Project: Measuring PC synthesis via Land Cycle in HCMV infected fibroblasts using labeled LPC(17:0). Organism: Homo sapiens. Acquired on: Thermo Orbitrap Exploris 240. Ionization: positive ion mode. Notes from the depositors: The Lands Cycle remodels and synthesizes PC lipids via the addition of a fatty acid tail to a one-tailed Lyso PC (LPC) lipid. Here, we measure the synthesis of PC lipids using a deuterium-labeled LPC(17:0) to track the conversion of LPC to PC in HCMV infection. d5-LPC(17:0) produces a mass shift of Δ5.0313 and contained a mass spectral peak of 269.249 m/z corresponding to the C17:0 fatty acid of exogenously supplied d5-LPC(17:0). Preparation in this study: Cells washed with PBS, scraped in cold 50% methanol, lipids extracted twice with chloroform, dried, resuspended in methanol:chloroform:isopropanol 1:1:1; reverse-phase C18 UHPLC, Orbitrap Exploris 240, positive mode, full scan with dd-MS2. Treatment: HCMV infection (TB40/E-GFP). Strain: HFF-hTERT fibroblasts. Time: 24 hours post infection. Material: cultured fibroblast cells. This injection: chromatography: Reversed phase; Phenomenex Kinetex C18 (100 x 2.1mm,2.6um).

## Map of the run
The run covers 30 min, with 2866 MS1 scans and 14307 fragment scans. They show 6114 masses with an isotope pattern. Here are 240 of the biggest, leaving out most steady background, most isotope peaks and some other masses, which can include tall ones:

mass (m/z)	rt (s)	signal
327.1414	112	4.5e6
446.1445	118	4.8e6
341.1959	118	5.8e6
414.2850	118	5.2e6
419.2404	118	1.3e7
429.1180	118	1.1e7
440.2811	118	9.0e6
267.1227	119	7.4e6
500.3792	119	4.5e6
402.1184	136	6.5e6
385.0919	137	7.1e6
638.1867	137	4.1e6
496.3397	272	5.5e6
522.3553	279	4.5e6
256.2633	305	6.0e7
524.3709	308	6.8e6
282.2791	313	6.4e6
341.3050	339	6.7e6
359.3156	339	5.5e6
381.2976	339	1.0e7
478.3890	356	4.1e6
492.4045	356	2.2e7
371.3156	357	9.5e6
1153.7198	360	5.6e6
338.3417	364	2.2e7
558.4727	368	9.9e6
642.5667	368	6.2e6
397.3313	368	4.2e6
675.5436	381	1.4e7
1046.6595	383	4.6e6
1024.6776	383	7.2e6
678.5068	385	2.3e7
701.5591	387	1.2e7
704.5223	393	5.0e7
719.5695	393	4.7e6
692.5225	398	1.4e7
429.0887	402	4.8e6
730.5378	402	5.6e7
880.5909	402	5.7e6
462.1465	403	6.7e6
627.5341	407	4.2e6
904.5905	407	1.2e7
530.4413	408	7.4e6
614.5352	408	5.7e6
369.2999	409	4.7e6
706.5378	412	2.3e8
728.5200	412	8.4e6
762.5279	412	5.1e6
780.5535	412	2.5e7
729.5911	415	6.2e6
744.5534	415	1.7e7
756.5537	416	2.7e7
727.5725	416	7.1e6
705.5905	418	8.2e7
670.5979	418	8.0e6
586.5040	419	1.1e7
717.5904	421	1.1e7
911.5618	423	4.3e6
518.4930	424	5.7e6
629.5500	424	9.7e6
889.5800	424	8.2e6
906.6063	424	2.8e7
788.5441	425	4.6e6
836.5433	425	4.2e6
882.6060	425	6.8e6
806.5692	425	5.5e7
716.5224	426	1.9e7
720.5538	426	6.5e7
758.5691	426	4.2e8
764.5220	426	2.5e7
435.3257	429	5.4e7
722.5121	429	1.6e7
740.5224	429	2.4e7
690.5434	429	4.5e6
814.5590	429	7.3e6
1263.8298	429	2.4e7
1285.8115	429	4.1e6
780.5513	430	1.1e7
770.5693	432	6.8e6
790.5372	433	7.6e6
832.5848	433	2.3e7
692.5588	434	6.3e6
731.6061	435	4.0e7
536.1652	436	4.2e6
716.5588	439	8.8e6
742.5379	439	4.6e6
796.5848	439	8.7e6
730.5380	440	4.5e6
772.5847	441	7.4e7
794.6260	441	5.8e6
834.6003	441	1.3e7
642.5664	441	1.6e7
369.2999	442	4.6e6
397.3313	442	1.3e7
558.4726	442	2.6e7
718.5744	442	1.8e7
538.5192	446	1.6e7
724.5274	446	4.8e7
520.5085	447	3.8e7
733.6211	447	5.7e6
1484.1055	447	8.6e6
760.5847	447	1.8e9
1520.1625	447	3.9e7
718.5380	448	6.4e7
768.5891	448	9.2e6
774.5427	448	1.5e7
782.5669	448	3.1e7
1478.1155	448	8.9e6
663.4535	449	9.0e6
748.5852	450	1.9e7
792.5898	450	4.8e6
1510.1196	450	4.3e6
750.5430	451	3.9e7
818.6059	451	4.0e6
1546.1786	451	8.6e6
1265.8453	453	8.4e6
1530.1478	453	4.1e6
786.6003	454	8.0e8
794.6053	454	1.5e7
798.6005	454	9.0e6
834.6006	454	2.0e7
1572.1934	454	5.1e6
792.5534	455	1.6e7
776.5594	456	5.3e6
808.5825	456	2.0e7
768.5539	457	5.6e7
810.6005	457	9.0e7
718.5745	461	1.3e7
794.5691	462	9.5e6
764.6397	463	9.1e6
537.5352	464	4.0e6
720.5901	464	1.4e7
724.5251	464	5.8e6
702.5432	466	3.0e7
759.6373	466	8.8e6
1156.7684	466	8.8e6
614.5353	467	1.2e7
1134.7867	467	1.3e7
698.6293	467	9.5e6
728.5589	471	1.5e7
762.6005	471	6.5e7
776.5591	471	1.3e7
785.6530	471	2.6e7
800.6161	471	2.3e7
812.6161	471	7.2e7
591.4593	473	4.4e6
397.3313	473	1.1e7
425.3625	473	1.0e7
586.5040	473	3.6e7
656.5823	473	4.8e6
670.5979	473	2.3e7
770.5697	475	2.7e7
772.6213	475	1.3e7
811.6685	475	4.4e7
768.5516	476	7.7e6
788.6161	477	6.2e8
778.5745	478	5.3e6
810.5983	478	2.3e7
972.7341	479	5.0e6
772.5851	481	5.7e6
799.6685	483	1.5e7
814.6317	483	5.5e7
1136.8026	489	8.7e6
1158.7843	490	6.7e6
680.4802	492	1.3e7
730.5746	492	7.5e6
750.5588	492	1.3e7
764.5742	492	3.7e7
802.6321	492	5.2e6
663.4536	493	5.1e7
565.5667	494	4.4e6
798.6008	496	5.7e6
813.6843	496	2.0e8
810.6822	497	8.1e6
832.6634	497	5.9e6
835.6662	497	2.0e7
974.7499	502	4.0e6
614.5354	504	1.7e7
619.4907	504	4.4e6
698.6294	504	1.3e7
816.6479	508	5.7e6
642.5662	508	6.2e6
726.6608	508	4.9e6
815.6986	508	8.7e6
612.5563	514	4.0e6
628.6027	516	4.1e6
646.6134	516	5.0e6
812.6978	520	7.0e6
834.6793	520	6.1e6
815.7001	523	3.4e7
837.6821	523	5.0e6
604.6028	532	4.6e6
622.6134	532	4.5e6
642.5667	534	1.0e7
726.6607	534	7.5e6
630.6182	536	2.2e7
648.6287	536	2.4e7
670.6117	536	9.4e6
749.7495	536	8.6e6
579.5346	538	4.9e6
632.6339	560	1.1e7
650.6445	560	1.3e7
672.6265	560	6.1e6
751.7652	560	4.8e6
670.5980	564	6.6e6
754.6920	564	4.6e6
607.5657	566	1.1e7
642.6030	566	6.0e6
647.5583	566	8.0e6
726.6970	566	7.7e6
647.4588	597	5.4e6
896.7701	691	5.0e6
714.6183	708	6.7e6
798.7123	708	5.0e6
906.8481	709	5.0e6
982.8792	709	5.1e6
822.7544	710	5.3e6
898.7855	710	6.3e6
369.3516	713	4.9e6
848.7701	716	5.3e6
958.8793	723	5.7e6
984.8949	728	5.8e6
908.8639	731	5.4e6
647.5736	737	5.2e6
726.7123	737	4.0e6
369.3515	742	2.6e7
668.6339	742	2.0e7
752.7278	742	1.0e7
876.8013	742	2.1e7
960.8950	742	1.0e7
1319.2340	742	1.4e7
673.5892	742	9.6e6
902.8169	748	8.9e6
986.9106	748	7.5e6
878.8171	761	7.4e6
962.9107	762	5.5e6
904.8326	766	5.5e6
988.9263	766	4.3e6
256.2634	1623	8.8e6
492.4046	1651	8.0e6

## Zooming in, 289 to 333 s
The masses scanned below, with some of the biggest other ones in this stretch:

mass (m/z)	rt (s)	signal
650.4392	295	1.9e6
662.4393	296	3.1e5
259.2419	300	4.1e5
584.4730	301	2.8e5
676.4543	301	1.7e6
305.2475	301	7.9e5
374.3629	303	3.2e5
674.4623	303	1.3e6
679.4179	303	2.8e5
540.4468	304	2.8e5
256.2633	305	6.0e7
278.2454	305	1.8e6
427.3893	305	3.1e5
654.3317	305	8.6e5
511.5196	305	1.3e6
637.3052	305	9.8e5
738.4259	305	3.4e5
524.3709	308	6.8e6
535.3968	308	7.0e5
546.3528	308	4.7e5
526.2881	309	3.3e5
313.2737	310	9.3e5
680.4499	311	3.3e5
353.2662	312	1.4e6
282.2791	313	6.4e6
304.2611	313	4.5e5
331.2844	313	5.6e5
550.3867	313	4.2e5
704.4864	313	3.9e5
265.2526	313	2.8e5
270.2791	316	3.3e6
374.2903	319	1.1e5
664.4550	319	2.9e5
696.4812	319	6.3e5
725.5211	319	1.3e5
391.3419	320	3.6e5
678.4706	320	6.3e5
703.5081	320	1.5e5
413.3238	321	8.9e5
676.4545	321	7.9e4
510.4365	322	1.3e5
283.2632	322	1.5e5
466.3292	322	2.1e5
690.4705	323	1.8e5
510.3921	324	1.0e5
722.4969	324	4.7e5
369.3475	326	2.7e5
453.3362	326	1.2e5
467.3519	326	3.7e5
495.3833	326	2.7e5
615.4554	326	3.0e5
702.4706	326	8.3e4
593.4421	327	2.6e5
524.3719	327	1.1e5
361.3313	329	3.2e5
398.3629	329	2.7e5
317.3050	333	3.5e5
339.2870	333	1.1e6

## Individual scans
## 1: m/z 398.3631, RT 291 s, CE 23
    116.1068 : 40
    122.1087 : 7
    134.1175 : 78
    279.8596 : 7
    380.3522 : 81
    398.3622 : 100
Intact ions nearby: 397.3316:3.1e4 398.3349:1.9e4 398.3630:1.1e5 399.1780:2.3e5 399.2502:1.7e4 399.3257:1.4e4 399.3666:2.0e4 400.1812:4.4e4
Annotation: Likely formula C24H47NO3 ([M+H]+, ion C24H48NO3+). Confidence 0.88.
Peak formulas, by exact mass: m/z 116.1068 C6H14NO+; m/z 134.1175 C6H16NO2+; m/z 380.3522 C24H46NO2+ loss of H2O; m/z 398.3622 precursor

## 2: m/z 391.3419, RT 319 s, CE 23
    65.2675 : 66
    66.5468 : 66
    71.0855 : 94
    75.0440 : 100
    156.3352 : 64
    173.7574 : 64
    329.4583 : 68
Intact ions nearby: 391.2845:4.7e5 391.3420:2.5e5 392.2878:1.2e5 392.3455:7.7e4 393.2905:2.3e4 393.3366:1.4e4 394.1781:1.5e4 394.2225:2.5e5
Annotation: The ion is C22H47O5+. A better scan would help confirm this. Much of the strong signal is not assigned to this ion. The spectrum may be mixed.

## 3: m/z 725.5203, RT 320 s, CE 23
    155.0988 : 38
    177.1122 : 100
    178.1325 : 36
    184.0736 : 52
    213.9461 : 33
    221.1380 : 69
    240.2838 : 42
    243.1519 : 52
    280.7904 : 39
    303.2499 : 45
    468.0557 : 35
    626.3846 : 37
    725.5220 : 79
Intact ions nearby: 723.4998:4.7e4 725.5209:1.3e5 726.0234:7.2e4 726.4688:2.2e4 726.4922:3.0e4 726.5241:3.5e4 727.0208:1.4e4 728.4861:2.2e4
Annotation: Tentative composition C38H75N2NaO7P+. This ion alone may not settle the call.

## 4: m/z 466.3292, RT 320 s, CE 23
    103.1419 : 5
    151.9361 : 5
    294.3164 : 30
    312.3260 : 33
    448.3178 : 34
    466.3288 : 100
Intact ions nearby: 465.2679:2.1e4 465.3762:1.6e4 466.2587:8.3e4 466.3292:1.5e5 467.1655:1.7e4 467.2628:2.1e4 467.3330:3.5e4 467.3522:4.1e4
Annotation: Likely formula C23H48NO6P ([M+H]+, ion C23H49NO6P+). Confidence 0.85.
Peak formulas, by exact mass: m/z 312.3260 C20H42NO+; m/z 448.3178 C23H47NO5P+ loss of H2O; m/z 466.3288 precursor

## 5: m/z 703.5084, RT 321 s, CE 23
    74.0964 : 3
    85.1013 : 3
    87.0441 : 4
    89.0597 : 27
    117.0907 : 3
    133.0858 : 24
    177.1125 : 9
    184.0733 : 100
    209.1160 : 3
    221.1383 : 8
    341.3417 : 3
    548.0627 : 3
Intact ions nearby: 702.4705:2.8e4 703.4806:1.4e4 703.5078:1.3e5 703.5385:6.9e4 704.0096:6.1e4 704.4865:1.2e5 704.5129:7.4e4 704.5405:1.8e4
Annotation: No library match. No formula scored well. The spectrum may be mixed.

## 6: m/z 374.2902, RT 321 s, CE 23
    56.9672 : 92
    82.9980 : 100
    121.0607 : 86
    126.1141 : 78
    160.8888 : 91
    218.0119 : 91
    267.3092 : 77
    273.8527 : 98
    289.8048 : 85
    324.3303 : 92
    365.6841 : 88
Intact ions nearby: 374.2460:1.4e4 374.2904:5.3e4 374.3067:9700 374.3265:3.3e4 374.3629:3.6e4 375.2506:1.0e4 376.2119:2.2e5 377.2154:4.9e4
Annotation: Tentative composition C20H40NO5+. The spectrum may be mixed.

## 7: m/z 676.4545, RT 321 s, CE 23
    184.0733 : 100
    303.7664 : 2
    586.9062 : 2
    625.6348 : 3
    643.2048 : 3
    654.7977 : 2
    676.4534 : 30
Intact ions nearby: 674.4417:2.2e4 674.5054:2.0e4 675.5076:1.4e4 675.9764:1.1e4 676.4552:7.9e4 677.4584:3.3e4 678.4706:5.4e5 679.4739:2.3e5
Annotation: Tentative composition C35H67NO9P+. Confidence 0.74.
Peak formulas, by exact mass: m/z 184.0733 C5H15NO4P+; m/z 676.4534 precursor

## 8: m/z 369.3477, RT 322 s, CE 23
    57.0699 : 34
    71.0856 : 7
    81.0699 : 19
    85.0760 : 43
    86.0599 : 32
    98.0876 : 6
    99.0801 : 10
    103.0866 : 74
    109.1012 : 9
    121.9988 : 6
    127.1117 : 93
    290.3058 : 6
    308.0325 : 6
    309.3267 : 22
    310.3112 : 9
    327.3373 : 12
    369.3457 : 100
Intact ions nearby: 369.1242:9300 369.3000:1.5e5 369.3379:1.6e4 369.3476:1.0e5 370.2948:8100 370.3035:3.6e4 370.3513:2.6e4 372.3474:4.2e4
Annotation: Likely formula C22H44N2O2 ([M+H]+, ion C22H45N2O2+). Confidence 0.89. The spectrum may be mixed.
Peak formulas, by exact mass: m/z 57.0699 C4H9+; m/z 71.0856 C5H11+; m/z 81.0699 C6H9+; m/z 85.0760 C4H9N2+; m/z 86.0599 C4H8NO+; m/z 99.0801 C6H11O+; m/z 103.0866 C4H11N2O+; m/z 109.1012 C8H13+; m/z 127.1117 C8H15O+; m/z 309.3267 C20H41N2+ loss of C2H4O2; m/z 310.3112 C20H40NO+ loss of C2H5NO; m/z 327.3373 C20H43N2O+ loss of C2H2O; m/z 369.3457 precursor
Candidates for C22H44N2O2 [M+H]+, with the chance of each: 0.19 CCCCCCCCCCCCCCCCCC(=O)NCCNC(C)=O (in silico); 0.81 none of these

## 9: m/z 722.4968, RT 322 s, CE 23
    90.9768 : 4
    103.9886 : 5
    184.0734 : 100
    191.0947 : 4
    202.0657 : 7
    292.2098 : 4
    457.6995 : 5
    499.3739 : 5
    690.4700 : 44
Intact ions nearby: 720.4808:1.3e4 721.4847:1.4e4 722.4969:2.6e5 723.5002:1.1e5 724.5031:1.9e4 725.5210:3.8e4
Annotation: Tentative composition C37H73NO10P+. Confidence 0.83.
Peak formulas, by exact mass: m/z 184.0734 C5H15NO4P+; m/z 690.4700 C36H69NO9P+ loss of CH4O

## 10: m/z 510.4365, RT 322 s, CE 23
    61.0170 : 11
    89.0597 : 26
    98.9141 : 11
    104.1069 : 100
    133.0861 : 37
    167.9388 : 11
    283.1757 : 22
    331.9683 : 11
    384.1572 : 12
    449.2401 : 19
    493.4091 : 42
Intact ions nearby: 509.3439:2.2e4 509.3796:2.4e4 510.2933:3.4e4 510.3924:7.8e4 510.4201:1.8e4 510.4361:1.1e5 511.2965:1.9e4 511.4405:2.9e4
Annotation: Tentative composition C27H60NO7+. Confidence 0.63. The spectrum may be mixed.
Peak formulas, by exact mass: m/z 283.1757 C12H27O7+; m/z 493.4091 C27H57O7+ loss of NH3

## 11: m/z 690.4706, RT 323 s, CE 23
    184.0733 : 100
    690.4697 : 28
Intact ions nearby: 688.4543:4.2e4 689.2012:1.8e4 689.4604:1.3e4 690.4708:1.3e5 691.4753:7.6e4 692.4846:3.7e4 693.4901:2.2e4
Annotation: Elutes with scan 9, which has this ion among its fragments, so it may be a piece broken off in the ion source. Going by this scan only: Probably PS 30:0, C36H70NO10P, as [M+H-H2O]+. A better scan would help confirm this. Confidence 0.77.
Peak formulas, by exact mass: m/z 184.0733 C5H15NO4P+; m/z 690.4697 precursor

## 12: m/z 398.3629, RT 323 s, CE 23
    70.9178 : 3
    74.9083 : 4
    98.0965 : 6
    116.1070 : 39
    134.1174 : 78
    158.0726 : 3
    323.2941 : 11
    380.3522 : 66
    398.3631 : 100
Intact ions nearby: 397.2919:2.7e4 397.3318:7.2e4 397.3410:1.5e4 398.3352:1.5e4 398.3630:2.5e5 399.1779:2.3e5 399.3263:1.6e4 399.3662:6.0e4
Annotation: A weak lead: FA 18:1 amide of diisopropanolamine, C24H47NO3, [M+H]+. Confidence 0.62.
Peak formulas, by exact mass: m/z 98.0965 C6H12N+; m/z 116.1070 C6H14NO+; m/z 134.1174 C6H16NO2+; m/z 323.2941 C21H39O2+ loss of C3H9NO; m/z 380.3522 C24H46NO2+ loss of H2O; m/z 398.3631 precursor

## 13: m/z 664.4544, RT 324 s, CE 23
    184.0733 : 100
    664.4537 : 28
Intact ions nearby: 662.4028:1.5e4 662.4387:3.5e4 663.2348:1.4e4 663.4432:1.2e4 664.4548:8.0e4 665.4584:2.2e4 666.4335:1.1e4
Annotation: Tentative composition C34H67NO9P+. Confidence 0.73.
Peak formulas, by exact mass: m/z 184.0733 C5H15NO4P+; m/z 664.4537 precursor
Candidates for C34H67NO9P [M]+, with the chance of each: 0.14 CCCCCCCCCCCCCCCC(=O)OCCC(COP(=O)(O)OCC[N+](C)(C)C)OC(=O)CCCCCCCC=O; 0.86 none of these

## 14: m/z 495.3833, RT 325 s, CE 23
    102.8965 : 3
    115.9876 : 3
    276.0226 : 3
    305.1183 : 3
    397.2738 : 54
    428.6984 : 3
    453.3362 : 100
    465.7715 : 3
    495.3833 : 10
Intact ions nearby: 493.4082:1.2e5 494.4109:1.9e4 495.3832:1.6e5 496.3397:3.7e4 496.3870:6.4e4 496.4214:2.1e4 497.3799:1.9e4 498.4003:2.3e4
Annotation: Tentative composition C33H51O3+. Confidence 0.51.
Peak formulas, by exact mass: m/z 397.2738 C26H37O3+ loss of C7H14; m/z 453.3362 C30H45O3+ loss of C3H6; m/z 495.3833 precursor
Candidates for C33H50O3 [M+H]+, with the chance of each: 0.11 CC(C)=C1CCC2(C)C1CCC1(C)C2C(=O)C=C2C3CC(C)(C(=O)OC(C)C)CCC3(C)CCC21C; 0.89 none of these

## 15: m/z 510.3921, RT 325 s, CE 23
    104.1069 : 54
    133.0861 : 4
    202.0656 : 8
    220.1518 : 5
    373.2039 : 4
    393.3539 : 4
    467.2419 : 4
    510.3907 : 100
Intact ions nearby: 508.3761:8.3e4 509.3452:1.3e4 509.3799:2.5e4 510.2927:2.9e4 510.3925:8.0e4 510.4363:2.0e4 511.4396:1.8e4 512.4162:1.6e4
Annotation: A weak lead: LPC O-18:0, C26H56NO6P, [M+H]+. Confidence 0.63.
Peak formulas, by exact mass: m/z 104.1069 C5H14NO+; m/z 510.3907 precursor

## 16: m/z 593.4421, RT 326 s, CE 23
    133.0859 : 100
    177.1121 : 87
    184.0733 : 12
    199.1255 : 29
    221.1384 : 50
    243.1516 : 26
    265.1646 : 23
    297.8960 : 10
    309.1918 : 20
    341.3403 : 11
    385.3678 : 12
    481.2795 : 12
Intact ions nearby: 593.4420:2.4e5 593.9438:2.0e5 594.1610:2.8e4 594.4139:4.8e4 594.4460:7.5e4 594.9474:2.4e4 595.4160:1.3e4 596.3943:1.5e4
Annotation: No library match. Formula candidates: C35H61O7+ 0.52. The first would be C35H60O7 as [M+H]+. Under C35H61O7+: peaks explained: 385.3678 C24H49O3+, 341.3403 C22H45O2+, 265.1646 C12H25O6+.

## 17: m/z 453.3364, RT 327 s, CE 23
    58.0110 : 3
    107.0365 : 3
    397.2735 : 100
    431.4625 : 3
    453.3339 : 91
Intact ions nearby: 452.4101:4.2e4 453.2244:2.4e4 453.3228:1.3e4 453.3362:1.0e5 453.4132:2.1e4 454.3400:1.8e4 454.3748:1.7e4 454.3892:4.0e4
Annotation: Elutes with scan 14, whose fragments include this mass, so it may be a piece broken off in the ion source. Without that clue: Tentative composition C30H45O3+. Confidence 0.71.
Peak formulas, by exact mass: m/z 397.2735 C26H37O3+ loss of C4H8; m/z 453.3339 precursor

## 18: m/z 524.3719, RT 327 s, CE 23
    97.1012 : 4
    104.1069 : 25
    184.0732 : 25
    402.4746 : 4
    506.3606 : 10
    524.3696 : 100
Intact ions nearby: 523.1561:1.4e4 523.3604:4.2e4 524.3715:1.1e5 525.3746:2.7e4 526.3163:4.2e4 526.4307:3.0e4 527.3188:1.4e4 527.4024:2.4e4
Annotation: Level 3: LPC 18:0 | C26H54NO7P | [M+H]+. The spectrum gives chain length, not branching or attachment site.
Peak formulas, by exact mass: m/z 97.1012 C7H13+; m/z 104.1069 C5H14NO+; m/z 184.0732 C5H15NO4P+; m/z 506.3606 C26H53NO6P+ loss of H2O; m/z 524.3696 precursor

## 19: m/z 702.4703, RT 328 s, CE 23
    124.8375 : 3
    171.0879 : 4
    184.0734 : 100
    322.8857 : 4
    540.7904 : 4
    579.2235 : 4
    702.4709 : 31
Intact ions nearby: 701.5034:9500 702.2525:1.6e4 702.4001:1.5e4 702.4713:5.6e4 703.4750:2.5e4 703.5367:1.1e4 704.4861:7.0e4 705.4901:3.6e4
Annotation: Likely formula C37H68NO9P ([M+H]+, ion C37H69NO9P+). Confidence 0.80.
Peak formulas, by exact mass: m/z 184.0734 C5H15NO4P+; m/z 702.4709 precursor

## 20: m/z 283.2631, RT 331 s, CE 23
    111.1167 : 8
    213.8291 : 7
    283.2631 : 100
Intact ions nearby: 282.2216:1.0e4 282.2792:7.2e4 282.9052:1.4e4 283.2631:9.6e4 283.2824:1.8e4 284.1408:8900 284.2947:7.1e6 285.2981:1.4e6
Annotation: Tentative composition C18H35O2+. This ion alone may not settle the call. Confidence 0.86.
Peak formulas, by exact mass: m/z 111.1167 C8H15+; m/z 283.2631 precursor

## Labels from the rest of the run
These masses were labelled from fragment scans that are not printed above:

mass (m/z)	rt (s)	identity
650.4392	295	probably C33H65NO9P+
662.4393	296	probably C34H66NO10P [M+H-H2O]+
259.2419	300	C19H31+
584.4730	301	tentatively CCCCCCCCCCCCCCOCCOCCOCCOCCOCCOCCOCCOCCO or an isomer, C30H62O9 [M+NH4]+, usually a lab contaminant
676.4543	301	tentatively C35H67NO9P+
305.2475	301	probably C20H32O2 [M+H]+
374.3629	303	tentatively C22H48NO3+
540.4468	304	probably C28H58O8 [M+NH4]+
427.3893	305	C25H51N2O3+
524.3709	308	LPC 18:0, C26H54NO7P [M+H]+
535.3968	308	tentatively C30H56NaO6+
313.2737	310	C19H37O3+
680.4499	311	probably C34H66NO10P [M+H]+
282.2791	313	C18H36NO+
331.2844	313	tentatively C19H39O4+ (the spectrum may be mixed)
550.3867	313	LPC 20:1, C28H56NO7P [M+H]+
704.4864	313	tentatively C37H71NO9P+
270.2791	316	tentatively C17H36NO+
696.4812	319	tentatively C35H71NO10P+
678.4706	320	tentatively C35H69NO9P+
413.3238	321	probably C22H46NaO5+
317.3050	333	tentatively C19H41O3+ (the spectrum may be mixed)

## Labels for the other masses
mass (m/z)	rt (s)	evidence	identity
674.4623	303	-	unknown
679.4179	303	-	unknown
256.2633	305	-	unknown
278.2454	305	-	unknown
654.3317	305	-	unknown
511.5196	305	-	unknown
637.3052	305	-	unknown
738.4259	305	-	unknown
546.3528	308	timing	probably [M+Na]+ of the molecule that gives 524.3709 (LPC 18:0)
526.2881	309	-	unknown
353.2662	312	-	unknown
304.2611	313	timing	probably [M+Na]+ of the molecule that gives 282.2791 (C18H35NO)
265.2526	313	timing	probably [M+H-NH3]+ of the molecule that gives 282.2791 (C18H35NO)
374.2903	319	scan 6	tentatively C20H40NO5+ (the spectrum may be mixed)
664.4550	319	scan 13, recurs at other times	tentatively C34H67NO9P+ (perhaps background, or a peak's tail)
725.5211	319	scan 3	tentatively C38H75N2NaO7P+
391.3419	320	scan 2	probably C22H47O5+ (the spectrum may be mixed)
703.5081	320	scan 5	unknown
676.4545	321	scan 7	tentatively C35H67NO9P+
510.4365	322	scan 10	tentatively C27H60NO7+ (the spectrum may be mixed)
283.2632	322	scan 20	tentatively C18H35O2+
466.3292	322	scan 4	probably C23H48NO6P [M+H]+
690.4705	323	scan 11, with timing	likely PS 30:0, C36H70NO10P [M+H-H2O]+, though it may just be an in-source fragment of the molecule that gives 722.4969 (tentatively C37H73NO10P+)
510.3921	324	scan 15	tentatively LPC O-18:0, C26H56NO6P [M+H]+
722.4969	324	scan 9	tentatively C37H73NO10P+
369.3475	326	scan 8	probably C22H44N2O2 [M+H]+ (the spectrum may be mixed)
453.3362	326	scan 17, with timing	C30H45O3+, probably an in-source fragment of the molecule that gives 495.3833 (tentatively C33H51O3+)
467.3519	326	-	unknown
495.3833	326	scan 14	tentatively C33H51O3+
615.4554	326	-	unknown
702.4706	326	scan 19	probably C37H68NO9P [M+H]+
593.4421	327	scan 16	unknown
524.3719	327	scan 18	LPC 18:0, C26H54NO7P [M+H]+
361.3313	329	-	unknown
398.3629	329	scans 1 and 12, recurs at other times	tentatively FA 18:1 amide of diisopropanolamine, C24H47NO3 [M+H]+, usually a lab contaminant (perhaps background, or a peak's tail)
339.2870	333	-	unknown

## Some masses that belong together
- At 308 s, 2 masses probably come from one molecule, LPC 18:0 (C26H54NO7P): 524.3709 [M+H]+ and 546.3528 [M+Na]+.
- At 313 s, 3 masses probably come from one molecule, C18H35NO: 282.2791 [M+H]+, 304.2611 [M+Na]+ and 265.2526 [M+H-NH3]+.